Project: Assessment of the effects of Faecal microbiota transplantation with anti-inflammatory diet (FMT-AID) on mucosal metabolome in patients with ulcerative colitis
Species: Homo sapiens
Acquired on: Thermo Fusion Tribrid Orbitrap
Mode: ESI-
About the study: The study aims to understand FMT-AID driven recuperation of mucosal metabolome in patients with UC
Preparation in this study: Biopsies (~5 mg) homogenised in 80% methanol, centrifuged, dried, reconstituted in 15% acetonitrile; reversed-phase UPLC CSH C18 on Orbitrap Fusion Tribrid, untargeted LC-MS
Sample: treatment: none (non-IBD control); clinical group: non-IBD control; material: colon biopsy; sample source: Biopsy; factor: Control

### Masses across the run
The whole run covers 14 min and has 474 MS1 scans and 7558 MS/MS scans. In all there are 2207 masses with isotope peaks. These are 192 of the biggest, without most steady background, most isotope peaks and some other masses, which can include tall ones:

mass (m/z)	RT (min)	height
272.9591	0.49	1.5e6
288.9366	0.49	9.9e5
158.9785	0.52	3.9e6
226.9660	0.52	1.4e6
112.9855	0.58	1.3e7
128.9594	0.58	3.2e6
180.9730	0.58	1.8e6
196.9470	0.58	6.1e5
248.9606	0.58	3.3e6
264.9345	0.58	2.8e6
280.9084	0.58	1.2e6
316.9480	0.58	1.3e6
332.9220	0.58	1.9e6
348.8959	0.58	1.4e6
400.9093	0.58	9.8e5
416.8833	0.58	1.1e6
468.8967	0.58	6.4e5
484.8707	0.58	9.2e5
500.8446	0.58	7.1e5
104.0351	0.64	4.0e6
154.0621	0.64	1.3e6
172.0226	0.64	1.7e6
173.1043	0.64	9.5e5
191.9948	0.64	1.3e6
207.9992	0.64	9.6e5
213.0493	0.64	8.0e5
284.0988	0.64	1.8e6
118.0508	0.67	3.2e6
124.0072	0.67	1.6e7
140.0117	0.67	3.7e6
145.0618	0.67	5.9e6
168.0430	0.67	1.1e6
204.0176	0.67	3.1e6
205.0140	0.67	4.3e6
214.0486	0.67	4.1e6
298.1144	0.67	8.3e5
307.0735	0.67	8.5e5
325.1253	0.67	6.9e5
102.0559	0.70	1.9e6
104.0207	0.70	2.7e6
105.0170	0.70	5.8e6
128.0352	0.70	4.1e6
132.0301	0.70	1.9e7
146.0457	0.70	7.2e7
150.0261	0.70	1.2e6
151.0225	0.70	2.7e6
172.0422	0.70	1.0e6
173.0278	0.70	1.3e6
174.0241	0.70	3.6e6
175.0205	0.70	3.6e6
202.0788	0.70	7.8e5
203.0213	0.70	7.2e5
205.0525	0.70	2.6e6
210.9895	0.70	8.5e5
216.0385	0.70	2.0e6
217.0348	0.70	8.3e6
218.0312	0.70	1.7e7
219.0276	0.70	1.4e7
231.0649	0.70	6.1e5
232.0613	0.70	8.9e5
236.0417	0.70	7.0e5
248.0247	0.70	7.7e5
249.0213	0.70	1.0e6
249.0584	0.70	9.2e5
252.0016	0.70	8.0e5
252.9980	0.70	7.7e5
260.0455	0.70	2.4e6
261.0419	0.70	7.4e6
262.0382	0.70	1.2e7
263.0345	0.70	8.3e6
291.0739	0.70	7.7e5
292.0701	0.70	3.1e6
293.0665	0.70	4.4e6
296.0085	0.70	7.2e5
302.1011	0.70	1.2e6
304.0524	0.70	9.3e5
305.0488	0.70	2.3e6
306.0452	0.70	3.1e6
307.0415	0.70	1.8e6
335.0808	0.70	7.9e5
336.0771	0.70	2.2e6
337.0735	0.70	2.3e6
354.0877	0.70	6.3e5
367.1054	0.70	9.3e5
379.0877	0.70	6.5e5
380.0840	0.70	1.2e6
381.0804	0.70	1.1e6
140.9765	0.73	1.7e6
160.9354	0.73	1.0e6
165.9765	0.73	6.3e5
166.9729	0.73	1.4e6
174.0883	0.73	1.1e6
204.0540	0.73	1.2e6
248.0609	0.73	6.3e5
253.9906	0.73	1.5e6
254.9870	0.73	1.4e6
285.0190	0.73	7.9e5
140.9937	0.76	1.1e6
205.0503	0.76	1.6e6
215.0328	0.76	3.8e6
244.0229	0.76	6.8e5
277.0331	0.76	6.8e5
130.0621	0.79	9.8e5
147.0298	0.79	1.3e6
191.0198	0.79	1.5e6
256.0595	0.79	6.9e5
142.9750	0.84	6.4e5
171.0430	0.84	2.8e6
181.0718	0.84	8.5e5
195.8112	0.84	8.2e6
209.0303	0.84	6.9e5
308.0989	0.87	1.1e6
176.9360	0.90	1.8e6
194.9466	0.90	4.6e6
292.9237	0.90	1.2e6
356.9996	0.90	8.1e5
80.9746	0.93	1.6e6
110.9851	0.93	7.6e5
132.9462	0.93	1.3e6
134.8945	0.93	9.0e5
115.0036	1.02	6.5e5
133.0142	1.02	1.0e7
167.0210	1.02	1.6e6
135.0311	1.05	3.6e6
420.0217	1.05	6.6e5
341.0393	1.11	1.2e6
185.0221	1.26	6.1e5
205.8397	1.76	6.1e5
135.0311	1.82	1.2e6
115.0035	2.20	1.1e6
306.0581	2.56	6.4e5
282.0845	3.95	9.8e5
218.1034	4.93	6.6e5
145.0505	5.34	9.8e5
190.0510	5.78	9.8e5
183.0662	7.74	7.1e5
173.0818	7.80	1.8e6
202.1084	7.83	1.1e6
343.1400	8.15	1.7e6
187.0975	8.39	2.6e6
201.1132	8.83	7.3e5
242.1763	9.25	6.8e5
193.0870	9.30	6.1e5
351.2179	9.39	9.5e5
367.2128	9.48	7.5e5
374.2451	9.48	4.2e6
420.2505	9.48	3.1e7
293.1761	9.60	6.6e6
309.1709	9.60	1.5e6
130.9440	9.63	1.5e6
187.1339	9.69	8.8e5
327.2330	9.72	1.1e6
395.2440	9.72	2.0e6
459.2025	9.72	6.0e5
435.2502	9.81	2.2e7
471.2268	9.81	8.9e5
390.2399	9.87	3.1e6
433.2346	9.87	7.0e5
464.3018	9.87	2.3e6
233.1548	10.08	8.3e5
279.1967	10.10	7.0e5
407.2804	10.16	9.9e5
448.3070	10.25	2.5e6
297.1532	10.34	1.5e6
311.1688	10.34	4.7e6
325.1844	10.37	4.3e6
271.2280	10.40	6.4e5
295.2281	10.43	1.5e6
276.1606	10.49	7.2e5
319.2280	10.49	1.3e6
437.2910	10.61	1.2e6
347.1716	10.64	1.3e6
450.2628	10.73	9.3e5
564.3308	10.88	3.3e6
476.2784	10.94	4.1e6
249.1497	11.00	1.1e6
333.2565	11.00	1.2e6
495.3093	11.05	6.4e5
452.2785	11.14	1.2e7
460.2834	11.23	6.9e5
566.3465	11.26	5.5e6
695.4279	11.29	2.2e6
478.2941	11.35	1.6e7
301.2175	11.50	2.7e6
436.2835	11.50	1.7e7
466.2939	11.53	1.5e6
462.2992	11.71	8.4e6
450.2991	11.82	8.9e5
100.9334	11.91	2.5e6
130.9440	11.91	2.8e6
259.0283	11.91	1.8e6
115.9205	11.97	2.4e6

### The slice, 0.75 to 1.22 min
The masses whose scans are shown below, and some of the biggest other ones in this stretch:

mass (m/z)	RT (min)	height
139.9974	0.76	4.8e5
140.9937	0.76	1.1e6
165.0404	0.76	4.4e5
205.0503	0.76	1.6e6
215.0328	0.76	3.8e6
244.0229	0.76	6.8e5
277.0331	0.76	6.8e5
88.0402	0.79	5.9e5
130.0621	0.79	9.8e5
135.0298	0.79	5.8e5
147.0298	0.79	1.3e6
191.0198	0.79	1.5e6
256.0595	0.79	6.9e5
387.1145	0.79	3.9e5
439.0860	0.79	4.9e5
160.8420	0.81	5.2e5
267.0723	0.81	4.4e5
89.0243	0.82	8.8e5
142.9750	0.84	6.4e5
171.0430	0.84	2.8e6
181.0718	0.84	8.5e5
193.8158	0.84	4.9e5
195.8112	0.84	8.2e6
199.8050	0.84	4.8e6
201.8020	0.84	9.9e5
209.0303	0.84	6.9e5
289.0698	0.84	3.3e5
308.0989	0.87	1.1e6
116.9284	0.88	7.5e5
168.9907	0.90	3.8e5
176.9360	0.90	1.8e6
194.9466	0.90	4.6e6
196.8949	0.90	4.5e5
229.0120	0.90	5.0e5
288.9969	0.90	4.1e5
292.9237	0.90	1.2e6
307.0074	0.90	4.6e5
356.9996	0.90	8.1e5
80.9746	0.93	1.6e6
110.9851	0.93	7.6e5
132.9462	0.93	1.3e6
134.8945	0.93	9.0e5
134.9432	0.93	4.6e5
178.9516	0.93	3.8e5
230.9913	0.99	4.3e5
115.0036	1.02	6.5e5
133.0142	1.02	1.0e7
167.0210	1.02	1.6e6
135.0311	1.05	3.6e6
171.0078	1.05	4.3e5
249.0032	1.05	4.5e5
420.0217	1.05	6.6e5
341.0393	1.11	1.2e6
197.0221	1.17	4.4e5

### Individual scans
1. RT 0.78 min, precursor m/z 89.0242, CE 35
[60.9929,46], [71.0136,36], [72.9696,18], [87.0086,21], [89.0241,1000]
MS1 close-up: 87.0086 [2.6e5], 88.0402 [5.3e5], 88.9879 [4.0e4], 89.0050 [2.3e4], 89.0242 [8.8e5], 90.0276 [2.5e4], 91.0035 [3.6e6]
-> Likely formula C3H6O3 ([M-H]-, ion C3H5O3-). A better scan would help confirm this. (p = 0.73).
Ranked candidates for C3H6O3 [M-H]-:
Dihydroxyacetone, O=C(CO)CO 0.29
other 0.71
Peak formulas, by exact mass:
m/z 60.9929 CHO3-
m/z 71.0136 C3H3O2-
m/z 89.0241 precursor

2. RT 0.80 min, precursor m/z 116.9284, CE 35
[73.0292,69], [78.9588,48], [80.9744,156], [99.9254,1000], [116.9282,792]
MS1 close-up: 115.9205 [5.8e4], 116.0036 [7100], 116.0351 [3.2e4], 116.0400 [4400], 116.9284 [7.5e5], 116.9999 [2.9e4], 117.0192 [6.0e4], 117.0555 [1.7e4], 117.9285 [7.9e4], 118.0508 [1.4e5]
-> Likely inorganic or metal-containing ion. (p = 0.80)

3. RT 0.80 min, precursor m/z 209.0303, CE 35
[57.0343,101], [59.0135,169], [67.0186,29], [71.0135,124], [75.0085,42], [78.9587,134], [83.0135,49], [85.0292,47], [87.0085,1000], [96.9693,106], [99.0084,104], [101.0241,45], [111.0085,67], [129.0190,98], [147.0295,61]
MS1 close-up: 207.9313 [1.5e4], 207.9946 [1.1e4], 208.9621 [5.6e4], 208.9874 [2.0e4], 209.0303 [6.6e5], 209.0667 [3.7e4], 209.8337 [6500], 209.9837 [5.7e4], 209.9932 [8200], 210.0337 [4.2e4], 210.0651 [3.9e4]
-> Likely formula C6H10O8 ([M-H]-, ion C6H9O8-). (p = 0.99).
Ranked candidates for C6H10O8 [M-H]-:
2-hydroxy-2-(1,2,3-trihydroxypropyl)propanedioic acid, O=C(O)C(O)(C(=O)O)C(O)C(O)CO 0.08
O=C(O)C(=O)C(O)C(O)C(O)C(O)O (in silico) 0.05
other 0.87
Peak formulas, by exact mass:
m/z 57.0343 C3H5O-
m/z 59.0135 C2H3O2-
m/z 71.0135 C3H3O2-
m/z 75.0085 C2H3O3-
m/z 83.0135 C4H3O2-
m/z 85.0292 C4H5O2-
m/z 87.0085 C3H3O3-
m/z 99.0084 C4H3O3-
m/z 101.0241 C4H5O3-
m/z 111.0085 C5H3O3-
m/z 129.0190 C5H5O4-
m/z 147.0295 C5H7O5-

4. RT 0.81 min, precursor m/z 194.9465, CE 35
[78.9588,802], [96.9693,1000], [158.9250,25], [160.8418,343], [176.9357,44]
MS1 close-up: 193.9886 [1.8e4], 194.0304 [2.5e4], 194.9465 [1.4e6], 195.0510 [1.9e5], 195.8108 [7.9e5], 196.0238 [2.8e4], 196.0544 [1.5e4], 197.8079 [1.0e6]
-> Likely inorganic or metal-containing ion. (p = 0.80)

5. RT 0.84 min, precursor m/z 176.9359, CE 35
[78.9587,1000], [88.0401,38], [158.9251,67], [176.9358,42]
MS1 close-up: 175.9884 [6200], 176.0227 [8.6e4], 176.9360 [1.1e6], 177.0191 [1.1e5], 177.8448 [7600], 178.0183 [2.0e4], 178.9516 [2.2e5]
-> Likely inorganic or metal-containing ion. (p = 0.80)

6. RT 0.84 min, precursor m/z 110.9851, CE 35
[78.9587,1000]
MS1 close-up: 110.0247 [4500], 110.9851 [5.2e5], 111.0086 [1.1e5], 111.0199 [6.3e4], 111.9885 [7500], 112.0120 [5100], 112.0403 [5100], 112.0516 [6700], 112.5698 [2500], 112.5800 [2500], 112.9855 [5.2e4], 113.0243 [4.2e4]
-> [M-H]- of CH5O4P, probably Methyl dihydrogen phosphate, COP(=O)(O)O. (p = 0.81).
Ranked candidates for CH5O4P [M-H]-:
Methyl dihydrogen phosphate, COP(=O)(O)O 0.81
other 0.19
Peak formulas, by exact mass:
m/z 78.9587 O3P- metaphosphate

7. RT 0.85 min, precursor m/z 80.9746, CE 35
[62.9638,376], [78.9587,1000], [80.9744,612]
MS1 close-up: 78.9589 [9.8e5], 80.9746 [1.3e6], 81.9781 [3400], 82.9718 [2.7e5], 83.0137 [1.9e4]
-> Composition H2O3P-; not identified further. Possibly formed in the source.

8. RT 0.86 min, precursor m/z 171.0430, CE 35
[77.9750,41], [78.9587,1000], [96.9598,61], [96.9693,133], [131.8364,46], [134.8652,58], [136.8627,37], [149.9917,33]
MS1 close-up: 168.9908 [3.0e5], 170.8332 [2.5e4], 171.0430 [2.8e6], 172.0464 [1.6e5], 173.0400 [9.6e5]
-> Likely inorganic or metal-containing ion. (p = 0.80)

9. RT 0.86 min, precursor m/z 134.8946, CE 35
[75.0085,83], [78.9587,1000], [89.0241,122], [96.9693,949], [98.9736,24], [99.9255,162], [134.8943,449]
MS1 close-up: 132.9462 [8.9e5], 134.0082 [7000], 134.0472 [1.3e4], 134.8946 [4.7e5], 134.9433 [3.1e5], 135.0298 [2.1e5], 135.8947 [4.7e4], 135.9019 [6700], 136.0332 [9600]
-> Likely inorganic or metal-containing ion. (p = 0.80) The spectrum may be mixed.

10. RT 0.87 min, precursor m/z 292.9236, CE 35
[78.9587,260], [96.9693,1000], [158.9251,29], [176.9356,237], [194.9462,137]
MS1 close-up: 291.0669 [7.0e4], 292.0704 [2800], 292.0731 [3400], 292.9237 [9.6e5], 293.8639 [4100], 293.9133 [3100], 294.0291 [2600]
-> Likely inorganic or metal-containing ion. (p = 0.80)

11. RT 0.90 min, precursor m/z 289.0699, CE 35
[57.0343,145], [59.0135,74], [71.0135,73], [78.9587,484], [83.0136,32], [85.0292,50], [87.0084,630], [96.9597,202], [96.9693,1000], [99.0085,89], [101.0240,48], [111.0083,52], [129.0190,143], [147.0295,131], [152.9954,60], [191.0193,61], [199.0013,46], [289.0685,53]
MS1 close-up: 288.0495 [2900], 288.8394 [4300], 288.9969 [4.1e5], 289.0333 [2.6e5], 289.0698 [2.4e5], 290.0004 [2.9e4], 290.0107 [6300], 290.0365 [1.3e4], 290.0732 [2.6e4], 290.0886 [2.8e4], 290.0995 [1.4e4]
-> Candidate ion formulas, none certain: C8H18O9P-, score 0.66; C9H18ClO8-, score 0.15. If C8H18O9P-: fragment formulas: 199.0013 C4H8O7P-, 152.9954 C3H6O5P-, 147.0295 C5H7O5-, 129.0190 C5H5O4-, 111.0083 C5H3O3-, 101.0240 C4H5O3-, 99.0085 C4H3O3-, 96.9693 H2O4P-, 87.0084 C3H3O3-, 85.0292 C4H5O2-, 78.9587 O3P-, 71.0135 C3H3O2-, 59.0135 C2H3O2-, 57.0343 C3H5O-. The spectrum may be mixed.

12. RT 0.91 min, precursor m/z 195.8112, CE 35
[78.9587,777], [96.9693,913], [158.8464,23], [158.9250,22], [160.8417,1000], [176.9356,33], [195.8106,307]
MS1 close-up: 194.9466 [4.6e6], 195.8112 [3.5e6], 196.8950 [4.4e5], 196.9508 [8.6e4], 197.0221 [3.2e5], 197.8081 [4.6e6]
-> Likely inorganic or metal-containing ion. (p = 0.80)

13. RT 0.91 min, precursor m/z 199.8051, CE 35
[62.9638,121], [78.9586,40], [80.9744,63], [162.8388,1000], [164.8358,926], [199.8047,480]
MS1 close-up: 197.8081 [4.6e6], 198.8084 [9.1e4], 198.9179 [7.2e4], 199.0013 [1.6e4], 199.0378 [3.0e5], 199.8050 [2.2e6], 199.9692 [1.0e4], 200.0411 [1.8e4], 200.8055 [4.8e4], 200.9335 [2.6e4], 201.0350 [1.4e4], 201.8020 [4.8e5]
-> Likely inorganic or metal-containing ion. A better scan would help confirm this. (p = 0.78)

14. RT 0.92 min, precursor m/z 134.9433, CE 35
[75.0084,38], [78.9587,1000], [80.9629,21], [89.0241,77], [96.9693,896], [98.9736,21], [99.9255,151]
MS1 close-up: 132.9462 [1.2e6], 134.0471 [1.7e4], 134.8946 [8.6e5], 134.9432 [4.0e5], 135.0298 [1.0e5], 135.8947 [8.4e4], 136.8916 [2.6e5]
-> Likely inorganic or metal-containing ion. (p = 0.80) The spectrum may be mixed.

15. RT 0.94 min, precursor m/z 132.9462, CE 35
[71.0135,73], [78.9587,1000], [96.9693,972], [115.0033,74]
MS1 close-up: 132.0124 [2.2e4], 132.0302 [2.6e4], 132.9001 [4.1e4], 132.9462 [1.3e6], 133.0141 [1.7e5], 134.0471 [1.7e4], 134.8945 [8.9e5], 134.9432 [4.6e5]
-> Likely inorganic or metal-containing ion. A better scan would help confirm this. (p = 0.78)

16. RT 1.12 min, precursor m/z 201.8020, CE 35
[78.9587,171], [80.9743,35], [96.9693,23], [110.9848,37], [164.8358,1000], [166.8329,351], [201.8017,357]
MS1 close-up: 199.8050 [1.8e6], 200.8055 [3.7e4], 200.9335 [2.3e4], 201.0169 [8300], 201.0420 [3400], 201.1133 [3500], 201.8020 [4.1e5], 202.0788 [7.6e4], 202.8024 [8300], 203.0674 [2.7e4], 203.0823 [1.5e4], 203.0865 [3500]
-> Likely inorganic or metal-containing ion. (p = 0.80)

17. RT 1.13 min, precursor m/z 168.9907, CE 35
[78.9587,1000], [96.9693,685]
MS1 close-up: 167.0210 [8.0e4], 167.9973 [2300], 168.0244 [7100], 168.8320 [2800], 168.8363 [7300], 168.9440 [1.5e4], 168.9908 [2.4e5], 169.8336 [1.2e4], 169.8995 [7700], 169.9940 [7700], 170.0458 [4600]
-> [M-H]- of C3H7O6P, probably Glyceraldehyde 3-phosphate, O=CC(O)COP(=O)(O)O. (p = 0.72).
Ranked candidates for C3H7O6P [M-H]-:
Glyceraldehyde 3-phosphate, O=CC(O)COP(=O)(O)O 0.72
other 0.28
Peak formulas, by exact mass:
m/z 78.9587 O3P- metaphosphate
m/z 96.9693 H2O4P- dihydrogen phosphate

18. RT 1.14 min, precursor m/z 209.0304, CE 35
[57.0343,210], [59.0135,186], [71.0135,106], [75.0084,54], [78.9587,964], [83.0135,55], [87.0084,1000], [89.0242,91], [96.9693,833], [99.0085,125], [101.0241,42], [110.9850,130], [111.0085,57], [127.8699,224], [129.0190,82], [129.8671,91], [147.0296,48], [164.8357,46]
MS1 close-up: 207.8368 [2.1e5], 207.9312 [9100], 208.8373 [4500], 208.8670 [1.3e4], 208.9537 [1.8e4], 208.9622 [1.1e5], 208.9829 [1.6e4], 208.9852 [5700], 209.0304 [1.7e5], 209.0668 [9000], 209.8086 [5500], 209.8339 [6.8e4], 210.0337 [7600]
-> Likely formula C6H10O8 ([M-H]-, ion C6H9O8-). Much of the strong signal is not assigned to this ion. The spectrum may be mixed.

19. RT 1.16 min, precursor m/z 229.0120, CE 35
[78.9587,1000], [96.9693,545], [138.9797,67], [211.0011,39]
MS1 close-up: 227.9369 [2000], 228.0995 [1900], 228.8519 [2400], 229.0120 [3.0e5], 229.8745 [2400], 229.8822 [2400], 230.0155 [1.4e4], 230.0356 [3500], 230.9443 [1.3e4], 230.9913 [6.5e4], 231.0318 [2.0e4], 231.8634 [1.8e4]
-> [M-H]- of C5H11O8P; best candidate, uncertain: Ribose-5-phosphate, O=CC(O)C(O)C(O)COP(=O)(O)O. (p = 0.59).
Ranked candidates for C5H11O8P [M-H]-:
Ribose-5-phosphate, O=CC(O)C(O)C(O)COP(=O)(O)O 0.59
Ribose 5-phosphate, O=P(O)(O)OCC1OC(O)C(O)C1O 0.08
other 0.33
Peak formulas, by exact mass:
m/z 78.9587 O3P-
m/z 96.9693 H2O4P-
m/z 138.9797 C2H4O5P-

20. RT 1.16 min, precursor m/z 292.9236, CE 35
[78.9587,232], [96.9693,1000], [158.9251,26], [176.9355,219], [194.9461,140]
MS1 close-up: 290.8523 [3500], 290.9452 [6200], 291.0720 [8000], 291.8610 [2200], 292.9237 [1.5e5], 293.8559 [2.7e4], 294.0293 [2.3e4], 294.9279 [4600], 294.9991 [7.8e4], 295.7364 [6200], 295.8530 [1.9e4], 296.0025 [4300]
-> Likely inorganic or metal-containing ion. (p = 0.80)

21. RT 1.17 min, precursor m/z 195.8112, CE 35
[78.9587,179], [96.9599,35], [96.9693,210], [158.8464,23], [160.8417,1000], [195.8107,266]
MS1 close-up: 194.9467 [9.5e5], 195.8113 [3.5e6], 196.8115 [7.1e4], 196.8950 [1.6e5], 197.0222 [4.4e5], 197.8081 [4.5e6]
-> Likely inorganic or metal-containing ion. (p = 0.80)

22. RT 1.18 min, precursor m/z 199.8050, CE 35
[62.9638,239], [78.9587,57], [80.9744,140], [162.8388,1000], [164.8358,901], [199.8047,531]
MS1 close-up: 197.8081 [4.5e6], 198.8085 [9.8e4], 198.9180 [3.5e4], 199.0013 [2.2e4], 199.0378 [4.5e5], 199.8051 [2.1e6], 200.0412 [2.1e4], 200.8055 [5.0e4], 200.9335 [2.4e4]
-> Likely inorganic or metal-containing ion. (p = 0.80)

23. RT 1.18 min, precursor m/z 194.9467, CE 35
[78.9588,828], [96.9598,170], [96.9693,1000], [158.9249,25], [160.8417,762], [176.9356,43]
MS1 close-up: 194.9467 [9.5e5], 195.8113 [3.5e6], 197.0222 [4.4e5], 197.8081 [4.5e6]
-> Likely inorganic or metal-containing ion. (p = 0.80)

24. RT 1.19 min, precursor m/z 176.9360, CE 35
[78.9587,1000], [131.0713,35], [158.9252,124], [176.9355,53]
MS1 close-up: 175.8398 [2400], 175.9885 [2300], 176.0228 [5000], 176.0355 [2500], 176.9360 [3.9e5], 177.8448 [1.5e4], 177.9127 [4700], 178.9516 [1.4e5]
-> Likely inorganic or metal-containing ion. A better scan would help confirm this. (p = 0.78)

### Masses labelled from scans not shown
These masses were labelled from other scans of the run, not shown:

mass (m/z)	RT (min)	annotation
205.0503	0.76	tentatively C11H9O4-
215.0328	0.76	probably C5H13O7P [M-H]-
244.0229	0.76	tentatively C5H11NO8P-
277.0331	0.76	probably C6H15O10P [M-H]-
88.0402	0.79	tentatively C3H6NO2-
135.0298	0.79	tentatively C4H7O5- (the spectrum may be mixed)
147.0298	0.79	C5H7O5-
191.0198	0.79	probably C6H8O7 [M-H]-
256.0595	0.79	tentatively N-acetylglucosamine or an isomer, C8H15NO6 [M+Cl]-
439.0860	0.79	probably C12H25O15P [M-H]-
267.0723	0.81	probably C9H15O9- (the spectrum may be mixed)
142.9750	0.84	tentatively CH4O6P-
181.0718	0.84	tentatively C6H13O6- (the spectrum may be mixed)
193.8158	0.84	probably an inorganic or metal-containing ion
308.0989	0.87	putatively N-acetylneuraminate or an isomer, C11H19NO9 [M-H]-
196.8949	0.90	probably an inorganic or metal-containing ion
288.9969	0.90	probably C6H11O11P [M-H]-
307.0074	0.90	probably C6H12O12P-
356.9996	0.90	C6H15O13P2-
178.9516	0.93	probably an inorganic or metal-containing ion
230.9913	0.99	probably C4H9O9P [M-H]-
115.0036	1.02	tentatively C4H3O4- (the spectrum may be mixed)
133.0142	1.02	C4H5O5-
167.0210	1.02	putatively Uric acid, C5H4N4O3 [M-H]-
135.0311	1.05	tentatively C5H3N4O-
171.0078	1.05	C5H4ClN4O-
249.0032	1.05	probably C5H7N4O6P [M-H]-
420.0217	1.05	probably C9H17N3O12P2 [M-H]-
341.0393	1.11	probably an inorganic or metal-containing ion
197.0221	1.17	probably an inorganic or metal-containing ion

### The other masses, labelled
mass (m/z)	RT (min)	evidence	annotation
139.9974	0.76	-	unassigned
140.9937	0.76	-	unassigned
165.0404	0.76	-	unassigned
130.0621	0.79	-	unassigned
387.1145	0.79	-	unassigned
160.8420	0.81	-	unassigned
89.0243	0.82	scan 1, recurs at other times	probably C3H6O3 [M-H]- (perhaps background, or a peak's tail)
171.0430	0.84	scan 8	probably an inorganic or metal-containing ion
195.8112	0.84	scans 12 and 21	probably an inorganic or metal-containing ion
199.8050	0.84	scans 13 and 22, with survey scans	probably an isotope peak of 197.8081
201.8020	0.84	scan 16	probably an inorganic or metal-containing ion
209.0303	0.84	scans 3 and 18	probably C6H10O8 [M-H]-
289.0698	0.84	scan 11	unassigned
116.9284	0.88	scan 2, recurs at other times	probably an inorganic or metal-containing ion (perhaps background, or a peak's tail)
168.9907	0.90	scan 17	likely Glyceraldehyde 3-phosphate, C3H7O6P [M-H]-
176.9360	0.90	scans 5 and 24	probably an inorganic or metal-containing ion
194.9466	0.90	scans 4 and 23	probably an inorganic or metal-containing ion
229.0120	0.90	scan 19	tentatively Ribose-5-phosphate, C5H11O8P [M-H]-
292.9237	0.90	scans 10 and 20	probably an inorganic or metal-containing ion
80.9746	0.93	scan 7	probably H2O3P-
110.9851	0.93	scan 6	likely Methyl dihydrogen phosphate, CH5O4P [M-H]-
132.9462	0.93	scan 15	probably an inorganic or metal-containing ion
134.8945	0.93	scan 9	probably an inorganic or metal-containing ion
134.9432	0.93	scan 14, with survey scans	probably an isotope peak of 132.9462